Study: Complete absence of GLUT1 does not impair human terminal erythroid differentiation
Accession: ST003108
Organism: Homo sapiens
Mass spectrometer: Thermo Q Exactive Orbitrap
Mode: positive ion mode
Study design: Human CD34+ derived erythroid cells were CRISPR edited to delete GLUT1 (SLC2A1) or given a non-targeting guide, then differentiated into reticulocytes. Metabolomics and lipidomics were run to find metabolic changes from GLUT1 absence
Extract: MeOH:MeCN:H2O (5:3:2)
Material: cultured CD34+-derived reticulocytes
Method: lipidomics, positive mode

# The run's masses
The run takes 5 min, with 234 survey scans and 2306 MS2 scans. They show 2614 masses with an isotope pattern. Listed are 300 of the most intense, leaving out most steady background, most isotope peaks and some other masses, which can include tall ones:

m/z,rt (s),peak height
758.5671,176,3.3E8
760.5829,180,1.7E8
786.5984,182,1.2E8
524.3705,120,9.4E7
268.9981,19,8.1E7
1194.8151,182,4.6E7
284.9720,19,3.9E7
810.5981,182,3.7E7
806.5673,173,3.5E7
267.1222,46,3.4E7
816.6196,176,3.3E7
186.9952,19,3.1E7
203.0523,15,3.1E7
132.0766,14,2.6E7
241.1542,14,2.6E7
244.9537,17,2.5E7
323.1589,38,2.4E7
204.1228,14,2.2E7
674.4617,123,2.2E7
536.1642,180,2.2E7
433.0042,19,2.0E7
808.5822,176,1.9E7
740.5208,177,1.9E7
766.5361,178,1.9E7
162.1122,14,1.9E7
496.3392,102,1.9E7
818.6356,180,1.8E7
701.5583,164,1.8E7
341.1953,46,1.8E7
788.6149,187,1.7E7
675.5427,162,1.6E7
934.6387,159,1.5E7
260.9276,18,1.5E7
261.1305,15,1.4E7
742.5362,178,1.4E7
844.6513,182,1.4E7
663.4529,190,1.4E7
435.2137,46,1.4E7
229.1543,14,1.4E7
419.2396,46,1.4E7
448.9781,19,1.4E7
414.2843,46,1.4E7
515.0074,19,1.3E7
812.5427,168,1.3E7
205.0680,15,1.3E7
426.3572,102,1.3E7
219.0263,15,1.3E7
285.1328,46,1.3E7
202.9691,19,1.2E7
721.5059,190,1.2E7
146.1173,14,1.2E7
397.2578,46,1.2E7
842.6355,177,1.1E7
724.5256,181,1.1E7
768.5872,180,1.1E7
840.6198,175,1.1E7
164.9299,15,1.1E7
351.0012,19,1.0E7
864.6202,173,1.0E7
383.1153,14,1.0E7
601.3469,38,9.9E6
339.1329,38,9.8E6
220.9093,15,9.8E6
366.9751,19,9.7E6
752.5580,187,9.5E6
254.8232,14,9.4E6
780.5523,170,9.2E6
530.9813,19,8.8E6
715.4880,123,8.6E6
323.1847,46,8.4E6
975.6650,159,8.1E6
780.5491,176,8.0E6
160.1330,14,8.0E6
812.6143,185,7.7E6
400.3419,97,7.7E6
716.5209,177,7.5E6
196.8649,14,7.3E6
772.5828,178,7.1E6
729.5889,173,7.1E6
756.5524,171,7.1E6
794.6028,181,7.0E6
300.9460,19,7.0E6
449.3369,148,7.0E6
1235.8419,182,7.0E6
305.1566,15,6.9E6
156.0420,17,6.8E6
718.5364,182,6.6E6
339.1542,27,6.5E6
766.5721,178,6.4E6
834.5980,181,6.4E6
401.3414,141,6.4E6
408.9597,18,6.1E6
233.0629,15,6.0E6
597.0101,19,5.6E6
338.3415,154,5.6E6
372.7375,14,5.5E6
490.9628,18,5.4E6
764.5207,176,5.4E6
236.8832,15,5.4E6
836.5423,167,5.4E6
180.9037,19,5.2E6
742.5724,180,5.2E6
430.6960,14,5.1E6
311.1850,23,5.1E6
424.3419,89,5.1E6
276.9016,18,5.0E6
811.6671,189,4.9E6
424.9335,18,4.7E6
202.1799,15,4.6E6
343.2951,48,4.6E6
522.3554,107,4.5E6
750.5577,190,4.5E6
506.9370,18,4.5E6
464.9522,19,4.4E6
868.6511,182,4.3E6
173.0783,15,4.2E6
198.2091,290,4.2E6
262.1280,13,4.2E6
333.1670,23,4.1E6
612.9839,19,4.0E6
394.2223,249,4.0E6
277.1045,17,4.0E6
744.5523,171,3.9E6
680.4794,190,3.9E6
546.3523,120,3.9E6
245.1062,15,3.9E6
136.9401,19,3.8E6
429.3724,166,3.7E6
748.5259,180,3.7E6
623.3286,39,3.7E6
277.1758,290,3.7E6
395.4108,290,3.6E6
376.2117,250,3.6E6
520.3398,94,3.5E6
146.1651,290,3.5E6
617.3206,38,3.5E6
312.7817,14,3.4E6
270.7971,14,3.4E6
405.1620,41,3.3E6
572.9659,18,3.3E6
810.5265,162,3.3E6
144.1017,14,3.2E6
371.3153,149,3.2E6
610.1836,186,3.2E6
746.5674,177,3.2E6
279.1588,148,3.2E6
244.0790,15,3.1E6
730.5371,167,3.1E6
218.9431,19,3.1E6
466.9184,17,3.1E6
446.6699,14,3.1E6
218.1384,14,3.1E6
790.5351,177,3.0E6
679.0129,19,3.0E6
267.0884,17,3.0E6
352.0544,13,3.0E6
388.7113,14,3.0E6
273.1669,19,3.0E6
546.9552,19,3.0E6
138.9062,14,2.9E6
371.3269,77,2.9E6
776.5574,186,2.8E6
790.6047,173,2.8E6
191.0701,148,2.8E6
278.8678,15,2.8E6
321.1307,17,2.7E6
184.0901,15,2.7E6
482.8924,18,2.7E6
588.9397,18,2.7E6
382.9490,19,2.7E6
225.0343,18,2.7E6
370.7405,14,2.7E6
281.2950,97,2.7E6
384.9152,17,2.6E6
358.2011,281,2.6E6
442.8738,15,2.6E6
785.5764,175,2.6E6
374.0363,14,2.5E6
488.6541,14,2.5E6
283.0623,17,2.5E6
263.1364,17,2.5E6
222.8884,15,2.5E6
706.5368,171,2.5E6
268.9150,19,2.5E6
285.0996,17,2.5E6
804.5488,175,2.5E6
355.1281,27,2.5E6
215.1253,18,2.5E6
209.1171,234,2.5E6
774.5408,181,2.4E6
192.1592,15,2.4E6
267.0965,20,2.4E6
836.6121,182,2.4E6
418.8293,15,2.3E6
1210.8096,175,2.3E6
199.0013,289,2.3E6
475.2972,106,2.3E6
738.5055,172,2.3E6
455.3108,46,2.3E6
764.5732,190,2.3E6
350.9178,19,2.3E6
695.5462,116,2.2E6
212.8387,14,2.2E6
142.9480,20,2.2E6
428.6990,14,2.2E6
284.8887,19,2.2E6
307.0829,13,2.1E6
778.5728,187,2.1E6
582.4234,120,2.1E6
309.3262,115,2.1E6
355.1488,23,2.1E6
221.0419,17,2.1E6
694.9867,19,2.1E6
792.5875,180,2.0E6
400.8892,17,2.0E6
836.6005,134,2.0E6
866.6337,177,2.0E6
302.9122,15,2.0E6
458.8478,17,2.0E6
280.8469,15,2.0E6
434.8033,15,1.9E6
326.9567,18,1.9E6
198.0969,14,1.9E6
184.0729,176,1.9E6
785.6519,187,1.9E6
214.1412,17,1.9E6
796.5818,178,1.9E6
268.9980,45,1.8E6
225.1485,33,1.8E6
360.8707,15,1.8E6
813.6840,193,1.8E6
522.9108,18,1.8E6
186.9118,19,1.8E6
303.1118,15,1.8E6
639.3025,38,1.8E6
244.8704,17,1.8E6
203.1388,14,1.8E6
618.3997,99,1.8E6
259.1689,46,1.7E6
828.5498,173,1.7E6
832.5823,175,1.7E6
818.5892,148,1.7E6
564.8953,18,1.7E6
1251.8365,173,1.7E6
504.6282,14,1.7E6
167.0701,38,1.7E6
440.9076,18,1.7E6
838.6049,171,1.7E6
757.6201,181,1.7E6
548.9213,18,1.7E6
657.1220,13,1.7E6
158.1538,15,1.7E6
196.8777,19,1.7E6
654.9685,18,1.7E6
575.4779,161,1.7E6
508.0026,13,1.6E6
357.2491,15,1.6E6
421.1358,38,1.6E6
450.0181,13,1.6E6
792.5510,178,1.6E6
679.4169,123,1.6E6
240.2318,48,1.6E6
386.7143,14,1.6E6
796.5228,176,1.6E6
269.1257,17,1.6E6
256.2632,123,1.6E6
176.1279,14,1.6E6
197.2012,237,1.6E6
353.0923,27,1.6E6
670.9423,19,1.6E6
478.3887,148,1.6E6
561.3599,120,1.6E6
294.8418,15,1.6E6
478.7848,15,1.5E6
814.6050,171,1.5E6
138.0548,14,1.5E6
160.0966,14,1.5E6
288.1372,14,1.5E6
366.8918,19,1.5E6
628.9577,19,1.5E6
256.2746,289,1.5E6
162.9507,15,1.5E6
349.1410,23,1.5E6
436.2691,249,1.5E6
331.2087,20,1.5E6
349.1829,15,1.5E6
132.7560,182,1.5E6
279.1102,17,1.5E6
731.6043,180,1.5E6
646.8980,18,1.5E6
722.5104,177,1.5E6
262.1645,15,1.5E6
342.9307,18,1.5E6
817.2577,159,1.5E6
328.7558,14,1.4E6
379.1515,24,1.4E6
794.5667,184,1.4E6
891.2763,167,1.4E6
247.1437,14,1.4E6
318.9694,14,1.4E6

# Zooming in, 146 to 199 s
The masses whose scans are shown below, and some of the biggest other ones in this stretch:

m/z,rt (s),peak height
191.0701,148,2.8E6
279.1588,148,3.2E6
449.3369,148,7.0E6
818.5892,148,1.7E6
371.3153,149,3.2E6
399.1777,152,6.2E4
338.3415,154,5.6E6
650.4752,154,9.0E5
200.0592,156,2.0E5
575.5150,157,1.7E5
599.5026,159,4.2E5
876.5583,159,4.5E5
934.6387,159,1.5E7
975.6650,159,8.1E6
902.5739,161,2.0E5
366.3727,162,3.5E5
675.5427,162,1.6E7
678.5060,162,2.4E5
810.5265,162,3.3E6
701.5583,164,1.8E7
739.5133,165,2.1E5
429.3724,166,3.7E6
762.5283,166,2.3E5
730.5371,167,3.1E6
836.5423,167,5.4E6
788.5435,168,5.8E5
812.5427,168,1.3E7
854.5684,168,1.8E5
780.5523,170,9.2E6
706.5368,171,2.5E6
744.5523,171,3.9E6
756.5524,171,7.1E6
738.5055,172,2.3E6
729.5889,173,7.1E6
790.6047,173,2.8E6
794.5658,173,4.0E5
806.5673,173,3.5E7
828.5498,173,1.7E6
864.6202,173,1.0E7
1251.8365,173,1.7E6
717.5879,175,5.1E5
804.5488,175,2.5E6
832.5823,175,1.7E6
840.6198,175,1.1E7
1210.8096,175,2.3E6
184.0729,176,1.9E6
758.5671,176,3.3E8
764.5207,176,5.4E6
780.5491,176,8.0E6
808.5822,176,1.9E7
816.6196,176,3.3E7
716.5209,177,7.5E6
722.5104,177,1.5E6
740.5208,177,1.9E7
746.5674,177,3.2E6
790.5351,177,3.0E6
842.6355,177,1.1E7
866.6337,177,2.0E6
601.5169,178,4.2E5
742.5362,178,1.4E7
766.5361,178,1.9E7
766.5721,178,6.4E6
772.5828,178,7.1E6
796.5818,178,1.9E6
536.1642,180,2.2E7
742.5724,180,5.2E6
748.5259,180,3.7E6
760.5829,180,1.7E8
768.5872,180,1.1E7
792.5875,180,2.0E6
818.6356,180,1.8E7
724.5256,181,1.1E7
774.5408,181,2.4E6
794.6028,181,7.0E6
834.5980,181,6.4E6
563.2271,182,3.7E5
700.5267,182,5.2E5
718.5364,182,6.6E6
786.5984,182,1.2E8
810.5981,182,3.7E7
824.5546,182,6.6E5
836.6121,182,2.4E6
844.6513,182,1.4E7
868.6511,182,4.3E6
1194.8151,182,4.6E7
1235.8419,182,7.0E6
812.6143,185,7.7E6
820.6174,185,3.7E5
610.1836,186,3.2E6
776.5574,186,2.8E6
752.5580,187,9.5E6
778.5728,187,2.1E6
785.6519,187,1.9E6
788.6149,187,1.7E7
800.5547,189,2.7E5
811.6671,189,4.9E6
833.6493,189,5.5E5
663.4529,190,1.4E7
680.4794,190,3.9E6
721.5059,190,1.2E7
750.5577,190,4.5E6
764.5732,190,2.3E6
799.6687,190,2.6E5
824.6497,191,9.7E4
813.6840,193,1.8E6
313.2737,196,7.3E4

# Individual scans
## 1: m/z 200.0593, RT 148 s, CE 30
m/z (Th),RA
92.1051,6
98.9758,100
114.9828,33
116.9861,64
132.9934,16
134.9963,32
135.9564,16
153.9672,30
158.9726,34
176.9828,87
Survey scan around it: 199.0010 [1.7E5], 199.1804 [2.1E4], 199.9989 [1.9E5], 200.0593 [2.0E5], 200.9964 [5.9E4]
Reads as calcium adduct ion (CaC8H13N2Na+). Estimated probability 0.72. The spectrum may be mixed.

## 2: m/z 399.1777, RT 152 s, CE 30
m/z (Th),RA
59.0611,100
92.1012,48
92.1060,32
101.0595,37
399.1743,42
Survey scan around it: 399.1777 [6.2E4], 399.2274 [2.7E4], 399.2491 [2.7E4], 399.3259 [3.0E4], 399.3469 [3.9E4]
The ion is C21H28NaO6+. Another ion of the same compound would help confirm this. Some main peaks are unassigned, so the spectrum may be mixed. The spectrum may be mixed.

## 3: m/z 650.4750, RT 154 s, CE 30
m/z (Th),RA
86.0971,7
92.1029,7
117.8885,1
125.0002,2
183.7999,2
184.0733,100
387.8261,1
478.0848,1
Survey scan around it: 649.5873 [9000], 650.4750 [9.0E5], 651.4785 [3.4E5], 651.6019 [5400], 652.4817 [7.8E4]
phosphatidylcholine; PC 26:0; C34H68NO8P; [M+H]+.
Annotated peaks:
86.0971 C5H12N+
184.0733 C5H15NO4P+

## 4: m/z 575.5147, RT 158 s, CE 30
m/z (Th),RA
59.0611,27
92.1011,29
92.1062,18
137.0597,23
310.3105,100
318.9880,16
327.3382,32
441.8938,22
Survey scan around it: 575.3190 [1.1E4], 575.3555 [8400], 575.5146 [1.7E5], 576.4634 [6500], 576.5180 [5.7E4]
Candidate ion formulas, none certain: C36H67N2O3+ 0.62. Top candidate: [M+H]+ of C36H66N2O3. Assuming C36H67N2O3+: assigned ions: 327.3382 C20H43N2O+, 310.3105 C20H40NO+, 137.0597 C8H9O2+, 59.0611 C2H7N2+.

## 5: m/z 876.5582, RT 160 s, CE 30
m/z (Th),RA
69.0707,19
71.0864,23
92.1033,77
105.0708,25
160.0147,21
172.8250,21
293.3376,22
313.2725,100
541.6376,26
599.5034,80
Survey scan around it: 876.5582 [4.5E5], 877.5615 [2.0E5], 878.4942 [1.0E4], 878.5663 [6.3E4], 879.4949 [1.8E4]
Tentative composition C45H83NO13P+.

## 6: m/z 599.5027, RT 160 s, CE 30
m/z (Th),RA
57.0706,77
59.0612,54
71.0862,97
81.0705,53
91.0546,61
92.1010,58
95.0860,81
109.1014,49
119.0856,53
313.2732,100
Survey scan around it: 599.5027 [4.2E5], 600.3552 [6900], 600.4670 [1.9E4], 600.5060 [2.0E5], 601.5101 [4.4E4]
Appears at about the same time as scan 5, whose fragments include this mass, so it may be a piece broken off in the ion source. From this scan alone: Tentative composition C39H67O4+. Estimated probability 0.59.
Annotated peaks:
57.0706 C4H9+
71.0862 C5H11+
81.0705 C6H9+
91.0546 C7H7+
95.0860 C7H11+
109.1014 C8H13+
119.0856 C9H11+

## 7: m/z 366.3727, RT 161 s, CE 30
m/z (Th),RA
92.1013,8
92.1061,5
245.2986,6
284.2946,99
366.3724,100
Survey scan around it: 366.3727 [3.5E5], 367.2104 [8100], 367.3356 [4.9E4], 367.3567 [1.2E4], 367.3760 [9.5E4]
The ion is C24H48NO+. Estimated probability 0.98.
Annotated peaks:
284.2946 C18H38NO+
366.3724 C24H48NO+ (precursor)

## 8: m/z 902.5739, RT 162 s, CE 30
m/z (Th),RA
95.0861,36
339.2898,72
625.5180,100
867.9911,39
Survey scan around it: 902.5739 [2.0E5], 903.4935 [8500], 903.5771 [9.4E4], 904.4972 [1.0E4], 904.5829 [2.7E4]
C47H85NO13P+; most likely C47H81O13P as [M+NH4]+. No structure assigned. Estimated probability 0.90.
Annotated peaks:
95.0861 C7H11+
339.2898 C21H39O3+
625.5180 C34H74O7P+

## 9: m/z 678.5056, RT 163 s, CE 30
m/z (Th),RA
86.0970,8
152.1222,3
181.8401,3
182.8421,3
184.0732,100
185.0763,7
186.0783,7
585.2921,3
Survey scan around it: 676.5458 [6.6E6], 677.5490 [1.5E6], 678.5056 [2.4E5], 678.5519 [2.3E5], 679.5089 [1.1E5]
C36H73NO8P+; most likely C36H72NO8P as [M+H]+. No structure assigned. Estimated probability 0.98.
Annotated peaks:
86.0970 C5H12N+
184.0732 C5H15NO4P+

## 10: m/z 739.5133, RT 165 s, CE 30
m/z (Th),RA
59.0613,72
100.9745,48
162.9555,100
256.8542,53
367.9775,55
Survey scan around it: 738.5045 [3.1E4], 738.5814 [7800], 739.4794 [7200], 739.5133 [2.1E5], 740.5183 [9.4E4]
A weak lead: SM 34:2;O2, C39H77N2O6P, [M+K]+. Another ion of the same compound would help confirm this. Estimated probability 0.59.
Annotated peaks:
59.0613 C2H7N2+

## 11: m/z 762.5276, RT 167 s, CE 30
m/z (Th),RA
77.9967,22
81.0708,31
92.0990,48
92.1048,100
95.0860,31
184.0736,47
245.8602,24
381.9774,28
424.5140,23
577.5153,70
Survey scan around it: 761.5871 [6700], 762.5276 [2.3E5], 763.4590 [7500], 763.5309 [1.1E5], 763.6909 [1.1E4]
Tentative composition C40H77NO10P+.

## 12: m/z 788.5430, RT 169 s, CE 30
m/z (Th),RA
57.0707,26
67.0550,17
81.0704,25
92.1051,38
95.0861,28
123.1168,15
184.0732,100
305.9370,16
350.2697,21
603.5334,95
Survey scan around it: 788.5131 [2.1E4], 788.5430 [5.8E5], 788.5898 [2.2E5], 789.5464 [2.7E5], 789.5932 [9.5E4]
PS 36:2, C42H78NO10P, [M+H]+; phosphatidylserine by its class-specific fragments. Sum composition; the individual chains are not resolved.
Annotated peaks:
57.0707 C4H9+
67.0550 C5H7+
81.0704 C6H9+
95.0861 C7H11+
123.1168 C9H15+
350.2697 C21H36NO3+

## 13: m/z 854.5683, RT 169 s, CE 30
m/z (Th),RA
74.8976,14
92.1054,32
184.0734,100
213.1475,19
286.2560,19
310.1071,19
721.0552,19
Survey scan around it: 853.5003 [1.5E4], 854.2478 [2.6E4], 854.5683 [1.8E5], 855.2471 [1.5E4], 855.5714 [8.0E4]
phosphatidylcholine; PC 42:10; C50H80NO8P; [M+H]+.
Annotated peaks:
184.0734 C5H15NO4P+

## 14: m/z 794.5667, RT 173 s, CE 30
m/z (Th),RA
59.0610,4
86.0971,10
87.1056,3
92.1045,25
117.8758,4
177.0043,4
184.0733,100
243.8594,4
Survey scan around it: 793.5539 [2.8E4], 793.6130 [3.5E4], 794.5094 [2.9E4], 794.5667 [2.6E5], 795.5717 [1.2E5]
The ion is C45H81NO8P+. This scan alone may not settle the call. Estimated probability 0.96.
Annotated peaks:
86.0971 C5H12N+
184.0733 C5H15NO4P+

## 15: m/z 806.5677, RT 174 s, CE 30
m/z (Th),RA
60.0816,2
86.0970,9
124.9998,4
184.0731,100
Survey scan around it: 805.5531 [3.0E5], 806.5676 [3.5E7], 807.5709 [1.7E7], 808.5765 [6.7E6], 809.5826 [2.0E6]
[M+H]+ of PC 38:6, C46H80NO8P. Estimated probability 0.98.
Annotated peaks:
86.0970 C5H12N+
184.0731 C5H15NO4P+

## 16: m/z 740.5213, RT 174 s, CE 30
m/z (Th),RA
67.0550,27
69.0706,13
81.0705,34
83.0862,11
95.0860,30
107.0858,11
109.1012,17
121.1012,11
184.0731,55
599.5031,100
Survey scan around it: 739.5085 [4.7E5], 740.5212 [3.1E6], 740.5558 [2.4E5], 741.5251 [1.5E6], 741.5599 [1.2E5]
The ion is C41H75NO8P+. Estimated probability 1.00.
Annotated peaks:
67.0550 C5H7+
69.0706 C5H9+
81.0705 C6H9+
83.0862 C6H11+
95.0860 C7H11+
107.0858 C8H11+
109.1012 C8H13+
121.1012 C9H13+
184.0731 C5H15NO4P+
599.5031 C39H67O4+

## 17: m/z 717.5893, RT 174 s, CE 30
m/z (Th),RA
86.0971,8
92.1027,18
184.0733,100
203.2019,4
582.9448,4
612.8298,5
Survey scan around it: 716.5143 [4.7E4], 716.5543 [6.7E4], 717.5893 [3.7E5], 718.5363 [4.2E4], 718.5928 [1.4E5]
Lipid: SM 35:1;O2 (C40H81N2O6P, [M+H]+).
Annotated peaks:
86.0971 C5H12N+
184.0733 C5H15NO4P+

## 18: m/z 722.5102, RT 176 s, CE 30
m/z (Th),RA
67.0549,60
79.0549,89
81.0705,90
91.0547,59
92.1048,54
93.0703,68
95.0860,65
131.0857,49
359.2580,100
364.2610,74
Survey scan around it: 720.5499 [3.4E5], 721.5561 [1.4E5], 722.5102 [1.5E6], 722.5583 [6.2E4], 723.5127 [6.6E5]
The ion is C41H73NO7P+. Estimated probability 1.00. Likely class: Glycerophospholipids.
Annotated peaks:
67.0549 C5H7+
79.0549 C6H7+
81.0705 C6H9+
91.0547 C7H7+
93.0703 C7H9+
95.0860 C7H11+
131.0857 C10H11+
359.2580 C23H35O3+
364.2610 C18H39NO4P+

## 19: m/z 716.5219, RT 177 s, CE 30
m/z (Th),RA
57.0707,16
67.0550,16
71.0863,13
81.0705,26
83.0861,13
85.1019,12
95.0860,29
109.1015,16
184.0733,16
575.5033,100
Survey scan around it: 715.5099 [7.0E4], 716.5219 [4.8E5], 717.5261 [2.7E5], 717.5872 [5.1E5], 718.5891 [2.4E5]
The ion is C39H75NO8P+. Estimated probability 1.00.
Annotated peaks:
57.0707 C4H9+
67.0550 C5H7+
71.0863 C5H11+
81.0705 C6H9+
83.0861 C6H11+
85.1019 C6H13+
95.0860 C7H11+
109.1015 C8H13+
184.0733 C5H15NO4P+
575.5033 C37H67O4+

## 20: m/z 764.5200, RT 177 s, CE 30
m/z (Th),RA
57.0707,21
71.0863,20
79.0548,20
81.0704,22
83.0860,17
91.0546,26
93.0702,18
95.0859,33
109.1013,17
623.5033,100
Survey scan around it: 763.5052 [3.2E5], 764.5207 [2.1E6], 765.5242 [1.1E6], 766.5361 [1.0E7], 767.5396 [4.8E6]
Level 3: PE 38:6 | C43H74NO8P | [M+H]+.
Annotated peaks:
57.0707 C4H9+
71.0863 C5H11+
79.0548 C6H7+
81.0704 C6H9+
83.0860 C6H11+
91.0546 C7H7+
93.0702 C7H9+
95.0859 C7H11+
109.1013 C8H13+

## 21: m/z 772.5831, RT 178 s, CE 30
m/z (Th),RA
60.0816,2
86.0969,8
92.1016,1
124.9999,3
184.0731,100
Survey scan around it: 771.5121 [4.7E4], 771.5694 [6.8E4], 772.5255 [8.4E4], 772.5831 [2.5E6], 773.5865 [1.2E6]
The ion is C43H83NO8P+. Estimated probability 1.00.
Annotated peaks:
86.0969 C5H12N+
184.0731 C5H15NO4P+

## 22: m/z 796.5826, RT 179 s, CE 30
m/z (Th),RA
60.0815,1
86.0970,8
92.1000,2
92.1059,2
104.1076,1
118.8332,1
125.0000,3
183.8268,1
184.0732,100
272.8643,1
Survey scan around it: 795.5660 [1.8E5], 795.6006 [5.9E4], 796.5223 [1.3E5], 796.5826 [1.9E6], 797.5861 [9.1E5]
The ion is C45H83NO8P+. Estimated probability 0.94.
Annotated peaks:
86.0970 C5H12N+
184.0732 C5H15NO4P+

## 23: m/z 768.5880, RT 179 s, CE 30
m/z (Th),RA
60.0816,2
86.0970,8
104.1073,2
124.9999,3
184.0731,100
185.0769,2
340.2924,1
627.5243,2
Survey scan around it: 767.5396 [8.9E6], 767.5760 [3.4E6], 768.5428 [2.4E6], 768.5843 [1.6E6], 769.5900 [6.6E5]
The ion is C44H83NO7P+. Estimated probability 0.96. Likely class: Glycerophospholipids.
Annotated peaks:
86.0970 C5H12N+
184.0731 C5H15NO4P+

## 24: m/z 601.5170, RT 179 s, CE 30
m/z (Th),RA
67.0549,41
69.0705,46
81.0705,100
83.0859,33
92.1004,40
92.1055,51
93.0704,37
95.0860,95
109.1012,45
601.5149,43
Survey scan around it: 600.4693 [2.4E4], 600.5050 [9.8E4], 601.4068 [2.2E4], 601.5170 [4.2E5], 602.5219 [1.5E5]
No annotation.

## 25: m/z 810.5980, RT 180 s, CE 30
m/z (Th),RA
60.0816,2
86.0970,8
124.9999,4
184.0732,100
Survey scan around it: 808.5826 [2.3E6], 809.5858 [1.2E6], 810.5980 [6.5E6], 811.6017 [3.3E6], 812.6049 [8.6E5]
C46H85NO8P+; most likely C46H84NO8P as [M+H]+. No structure assigned. Estimated probability 0.93.
Annotated peaks:
86.0970 C5H12N+
184.0732 C5H15NO4P+

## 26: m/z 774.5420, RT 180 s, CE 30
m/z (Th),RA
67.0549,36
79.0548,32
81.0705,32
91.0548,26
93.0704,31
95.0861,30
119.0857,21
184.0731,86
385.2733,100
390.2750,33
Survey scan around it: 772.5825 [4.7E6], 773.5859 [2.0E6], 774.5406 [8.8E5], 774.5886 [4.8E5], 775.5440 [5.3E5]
The ion is C45H77NO7P+. Estimated probability 0.94. Likely class: Glycerophospholipids.
Annotated peaks:
67.0549 C5H7+
79.0548 C6H7+
81.0705 C6H9+
91.0548 C7H7+
93.0704 C7H9+
95.0861 C7H11+
119.0857 C9H11+
184.0731 C5H15NO4P+
385.2733 C18H42O6P+

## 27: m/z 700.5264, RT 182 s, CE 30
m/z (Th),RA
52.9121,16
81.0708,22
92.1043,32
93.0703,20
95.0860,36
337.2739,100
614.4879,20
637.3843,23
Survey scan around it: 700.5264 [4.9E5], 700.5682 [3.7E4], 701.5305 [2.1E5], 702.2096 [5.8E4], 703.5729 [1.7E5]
The ion is C39H75NO7P+. Estimated probability 0.97.
Annotated peaks:
81.0708 C6H9+
93.0703 C7H9+
95.0860 C7H11+
337.2739 C21H37O3+

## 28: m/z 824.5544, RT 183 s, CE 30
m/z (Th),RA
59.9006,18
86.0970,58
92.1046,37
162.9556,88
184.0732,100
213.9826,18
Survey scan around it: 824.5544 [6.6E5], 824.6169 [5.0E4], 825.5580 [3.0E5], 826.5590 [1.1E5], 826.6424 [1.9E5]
[M+K]+ of PC 36:2, C44H84NO8P. Another ion of the same compound would help confirm this. Estimated probability 0.92.
Annotated peaks:
86.0970 C5H12N+
162.9556 C2H5KO4P+

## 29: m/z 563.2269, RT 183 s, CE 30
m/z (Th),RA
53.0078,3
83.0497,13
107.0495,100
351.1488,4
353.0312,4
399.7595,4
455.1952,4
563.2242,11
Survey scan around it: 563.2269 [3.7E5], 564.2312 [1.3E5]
Not annotated.

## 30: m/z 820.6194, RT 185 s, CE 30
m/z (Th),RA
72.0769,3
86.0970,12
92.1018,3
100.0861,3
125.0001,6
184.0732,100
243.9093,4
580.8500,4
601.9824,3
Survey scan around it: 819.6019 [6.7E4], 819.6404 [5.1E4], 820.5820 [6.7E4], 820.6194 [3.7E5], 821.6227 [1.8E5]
[M+H]+ of PC O-40:6, C48H86NO7P (rule-based lipid annotation).
Annotated peaks:
86.0970 C5H12N+
125.0001 C2H6O4P+
184.0732 C5H15NO4P+

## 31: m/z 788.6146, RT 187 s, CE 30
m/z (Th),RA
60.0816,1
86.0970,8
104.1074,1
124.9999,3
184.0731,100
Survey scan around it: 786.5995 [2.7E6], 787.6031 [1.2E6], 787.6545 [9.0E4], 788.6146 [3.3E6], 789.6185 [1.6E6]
Level 3: PC 36:1 | C44H86NO8P | [M+H]+.
Annotated peaks:
86.0970 C5H12N+
184.0731 C5H15NO4P+

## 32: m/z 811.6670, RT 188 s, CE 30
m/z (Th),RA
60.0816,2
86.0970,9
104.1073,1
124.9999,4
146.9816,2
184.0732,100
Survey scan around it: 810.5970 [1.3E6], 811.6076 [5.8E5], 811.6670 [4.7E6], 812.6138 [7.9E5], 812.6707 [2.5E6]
SM 42:3;O2, C47H91N2O6P, [M+H]+; sphingomyelin by its class-specific fragments. Only the total of carbons and double bonds is known.
Annotated peaks:
86.0970 C5H12N+
184.0732 C5H15NO4P+

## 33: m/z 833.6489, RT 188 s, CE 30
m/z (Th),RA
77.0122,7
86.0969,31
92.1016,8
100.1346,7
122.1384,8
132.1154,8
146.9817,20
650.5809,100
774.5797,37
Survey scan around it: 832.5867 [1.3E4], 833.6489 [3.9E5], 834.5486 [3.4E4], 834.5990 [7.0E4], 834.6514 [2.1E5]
Comes out with scan 32, and together they fit one molecule, C47H91N2O6P, as [M+H]+ there and [M+Na]+ here. That would make the ion C47H91N2NaO6P+.
Annotated peaks:
77.0122 C2H2N2Na+
86.0969 C5H12N+
146.9817 C2H5NaO4P+
774.5797 C44H82NNaO6P+

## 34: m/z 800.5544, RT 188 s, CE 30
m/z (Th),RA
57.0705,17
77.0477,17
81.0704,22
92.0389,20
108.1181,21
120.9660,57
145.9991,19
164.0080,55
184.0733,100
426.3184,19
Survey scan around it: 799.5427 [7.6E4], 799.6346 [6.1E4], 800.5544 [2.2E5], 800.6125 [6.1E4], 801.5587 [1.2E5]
The ion is C45H80NNaO7P+. Another ion of the same compound would help confirm this. Estimated probability 0.98.
Annotated peaks:
57.0705 C4H9+
81.0704 C6H9+
145.9991 C2H6NNaO3P+
164.0080 C2H8NNaO4P+

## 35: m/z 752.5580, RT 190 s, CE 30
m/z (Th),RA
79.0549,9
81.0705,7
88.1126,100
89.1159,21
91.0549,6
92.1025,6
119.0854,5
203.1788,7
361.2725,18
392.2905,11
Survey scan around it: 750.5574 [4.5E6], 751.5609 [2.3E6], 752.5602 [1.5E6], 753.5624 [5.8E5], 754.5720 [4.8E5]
The ion is C43H79NO7P+. Estimated probability 0.99.
Annotated peaks:
79.0549 C6H7+
81.0705 C6H9+
88.1126 C5H14N+
91.0549 C7H7+
119.0854 C9H11+

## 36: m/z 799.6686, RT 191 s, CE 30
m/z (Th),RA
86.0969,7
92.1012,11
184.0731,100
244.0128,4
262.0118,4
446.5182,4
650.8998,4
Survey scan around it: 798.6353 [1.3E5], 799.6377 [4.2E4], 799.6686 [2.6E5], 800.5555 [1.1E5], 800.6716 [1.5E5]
Lipid: SM 41:2;O2 (C46H91N2O6P, [M+H]+).
Annotated peaks:
86.0969 C5H12N+
184.0731 C5H15NO4P+

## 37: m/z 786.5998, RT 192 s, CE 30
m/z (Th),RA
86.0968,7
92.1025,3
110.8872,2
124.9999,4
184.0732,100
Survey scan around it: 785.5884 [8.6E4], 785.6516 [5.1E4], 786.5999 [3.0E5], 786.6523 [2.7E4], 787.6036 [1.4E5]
Elutes with scan 28, and the two masses fit one molecule, C44H84NO8P, as [M+K]+ there and [M+H]+ here. phosphatidylcholine; PC 36:2; C44H84NO8P; [M+H]+.
Annotated peaks:
86.0968 C5H12N+
184.0732 C5H15NO4P+

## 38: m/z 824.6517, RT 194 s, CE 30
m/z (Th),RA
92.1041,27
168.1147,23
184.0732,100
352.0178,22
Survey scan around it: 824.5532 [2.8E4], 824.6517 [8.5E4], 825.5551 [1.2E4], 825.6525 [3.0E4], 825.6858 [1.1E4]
C48H91NO7P+; most likely C48H90NO7P as [M+H]+. No structure assigned. Estimated probability 0.81. Likely class: Glycerophospholipids.
Annotated peaks:
184.0732 C5H15NO4P+

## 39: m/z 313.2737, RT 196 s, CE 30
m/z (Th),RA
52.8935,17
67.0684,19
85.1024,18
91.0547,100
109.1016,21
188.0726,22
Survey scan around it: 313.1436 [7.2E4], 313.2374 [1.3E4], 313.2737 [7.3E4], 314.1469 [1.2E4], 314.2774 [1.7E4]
Tentative composition C19H37O3+. Estimated probability 0.85. The spectrum may be mixed.
Annotated peaks:
85.1024 C6H13+
91.0547 C7H7+
109.1016 C8H13+

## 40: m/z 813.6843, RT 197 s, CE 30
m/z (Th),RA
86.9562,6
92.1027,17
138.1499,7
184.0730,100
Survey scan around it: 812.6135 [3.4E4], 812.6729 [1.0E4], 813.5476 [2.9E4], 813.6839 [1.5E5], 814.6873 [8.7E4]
Likely the lipid SM 42:2;O2 (C47H93N2O6P, [M+H]+). Estimated probability 0.86.
Annotated peaks:
184.0730 C5H15NO4P+

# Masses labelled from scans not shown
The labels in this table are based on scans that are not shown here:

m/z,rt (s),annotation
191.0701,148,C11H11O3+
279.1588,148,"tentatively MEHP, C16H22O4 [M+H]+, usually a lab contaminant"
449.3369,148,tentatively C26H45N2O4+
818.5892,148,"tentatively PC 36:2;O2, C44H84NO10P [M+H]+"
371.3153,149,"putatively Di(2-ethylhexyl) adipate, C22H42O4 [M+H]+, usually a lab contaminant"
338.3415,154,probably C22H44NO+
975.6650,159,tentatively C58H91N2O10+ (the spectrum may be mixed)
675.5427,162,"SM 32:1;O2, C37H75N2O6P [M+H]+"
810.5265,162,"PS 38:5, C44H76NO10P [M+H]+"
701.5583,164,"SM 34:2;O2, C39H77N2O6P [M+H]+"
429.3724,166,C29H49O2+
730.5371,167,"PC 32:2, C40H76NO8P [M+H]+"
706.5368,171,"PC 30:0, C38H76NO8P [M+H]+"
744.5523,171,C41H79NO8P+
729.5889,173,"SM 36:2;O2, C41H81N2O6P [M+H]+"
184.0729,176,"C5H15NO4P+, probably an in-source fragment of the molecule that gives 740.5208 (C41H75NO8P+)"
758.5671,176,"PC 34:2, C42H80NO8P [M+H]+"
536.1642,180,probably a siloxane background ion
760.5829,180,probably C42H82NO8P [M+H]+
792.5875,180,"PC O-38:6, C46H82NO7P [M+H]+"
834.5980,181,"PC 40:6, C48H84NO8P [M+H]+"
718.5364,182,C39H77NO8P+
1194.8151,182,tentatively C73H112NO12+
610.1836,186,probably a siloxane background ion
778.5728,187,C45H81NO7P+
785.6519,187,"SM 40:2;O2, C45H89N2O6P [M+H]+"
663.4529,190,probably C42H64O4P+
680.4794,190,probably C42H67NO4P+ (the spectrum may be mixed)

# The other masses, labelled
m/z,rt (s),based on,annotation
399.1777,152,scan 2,probably C21H28NaO6+ (the spectrum may be mixed)
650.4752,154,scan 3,"PC 26:0, C34H68NO8P [M+H]+"
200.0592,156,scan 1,probably a calcium adduct ion
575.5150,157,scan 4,no label
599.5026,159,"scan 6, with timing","C39H67O4+, probably an in-source fragment of the molecule that gives 876.5583 (tentatively C45H83NO13P+)"
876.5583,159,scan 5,tentatively C45H83NO13P+
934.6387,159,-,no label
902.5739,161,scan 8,probably C47H81O13P [M+NH4]+
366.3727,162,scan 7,C24H48NO+
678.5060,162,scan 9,probably C36H72NO8P [M+H]+
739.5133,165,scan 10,"tentatively SM 34:2;O2, C39H77N2O6P [M+K]+"
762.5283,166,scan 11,tentatively C40H77NO10P+
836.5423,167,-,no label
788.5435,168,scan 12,"PS 36:2, C42H78NO10P [M+H]+"
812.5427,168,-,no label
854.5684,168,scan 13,"PC 42:10, C50H80NO8P [M+H]+"
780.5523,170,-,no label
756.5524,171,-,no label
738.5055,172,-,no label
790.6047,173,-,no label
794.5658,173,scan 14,probably C45H81NO8P+
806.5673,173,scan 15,"PC 38:6, C46H80NO8P [M+H]+"
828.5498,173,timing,probably [M+Na]+ of the molecule that gives 806.5673 (PC 38:6)
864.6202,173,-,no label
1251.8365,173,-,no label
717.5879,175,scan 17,"SM 35:1;O2, C40H81N2O6P [M+H]+"
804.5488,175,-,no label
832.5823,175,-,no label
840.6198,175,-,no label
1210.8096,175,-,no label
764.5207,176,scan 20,"PE 38:6, C43H74NO8P [M+H]+"
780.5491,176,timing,probably [M+Na]+ of the molecule that gives 758.5671 (PC 34:2)
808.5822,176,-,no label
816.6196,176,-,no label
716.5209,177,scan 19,C39H75NO8P+
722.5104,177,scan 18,C41H73NO7P+
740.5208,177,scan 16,C41H75NO8P+
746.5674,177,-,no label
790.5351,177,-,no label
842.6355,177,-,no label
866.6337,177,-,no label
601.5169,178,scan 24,no label
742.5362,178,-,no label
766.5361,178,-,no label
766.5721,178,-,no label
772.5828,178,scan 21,C43H83NO8P+
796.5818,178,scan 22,C45H83NO8P+
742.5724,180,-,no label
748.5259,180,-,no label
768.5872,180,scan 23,C44H83NO7P+
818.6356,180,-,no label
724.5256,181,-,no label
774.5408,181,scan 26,C45H77NO7P+
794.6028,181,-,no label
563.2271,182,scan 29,no label
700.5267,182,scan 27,C39H75NO7P+
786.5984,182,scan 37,"PC 36:2, C44H84NO8P [M+H]+"
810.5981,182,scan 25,probably C46H84NO8P [M+H]+
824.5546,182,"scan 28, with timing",probably [M+K]+ of the molecule that gives 786.5984 (PC 36:2)
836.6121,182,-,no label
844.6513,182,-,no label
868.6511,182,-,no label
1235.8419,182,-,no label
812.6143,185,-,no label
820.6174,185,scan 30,"PC O-40:6, C48H86NO7P [M+H]+"
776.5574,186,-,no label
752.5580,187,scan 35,C43H79NO7P+
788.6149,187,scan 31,"PC 36:1, C44H86NO8P [M+H]+"
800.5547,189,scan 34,probably C45H80NNaO7P+
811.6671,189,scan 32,"SM 42:3;O2, C47H91N2O6P [M+H]+"
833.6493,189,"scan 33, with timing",probably [M+Na]+ of the molecule that gives 811.6671 (SM 42:3;O2)
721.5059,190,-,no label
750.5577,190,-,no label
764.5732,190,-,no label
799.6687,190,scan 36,"SM 41:2;O2, C46H91N2O6P [M+H]+"
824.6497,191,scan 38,probably C48H90NO7P [M+H]+
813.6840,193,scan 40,"likely SM 42:2;O2, C47H93N2O6P [M+H]+"
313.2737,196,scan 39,tentatively C19H37O3+ (the spectrum may be mixed)

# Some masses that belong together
- At 173 s, 2 masses probably come from one molecule, PC 38:6 (C46H80NO8P): 806.5673 [M+H]+ and 828.5498 [M+Na]+.
- At 176 s, 2 masses probably come from one molecule, PC 34:2 (C42H80NO8P): 758.5671 [M+H]+ and 780.5491 [M+Na]+.
- At 182 s, 2 masses probably come from one molecule, PC 36:2 (C44H84NO8P): 786.5984 [M+H]+ and 824.5546 [M+K]+.
- At 189 s, 2 masses probably come from one molecule, SM 42:3;O2 (C47H91N2O6P): 811.6671 [M+H]+ and 833.6493 [M+Na]+.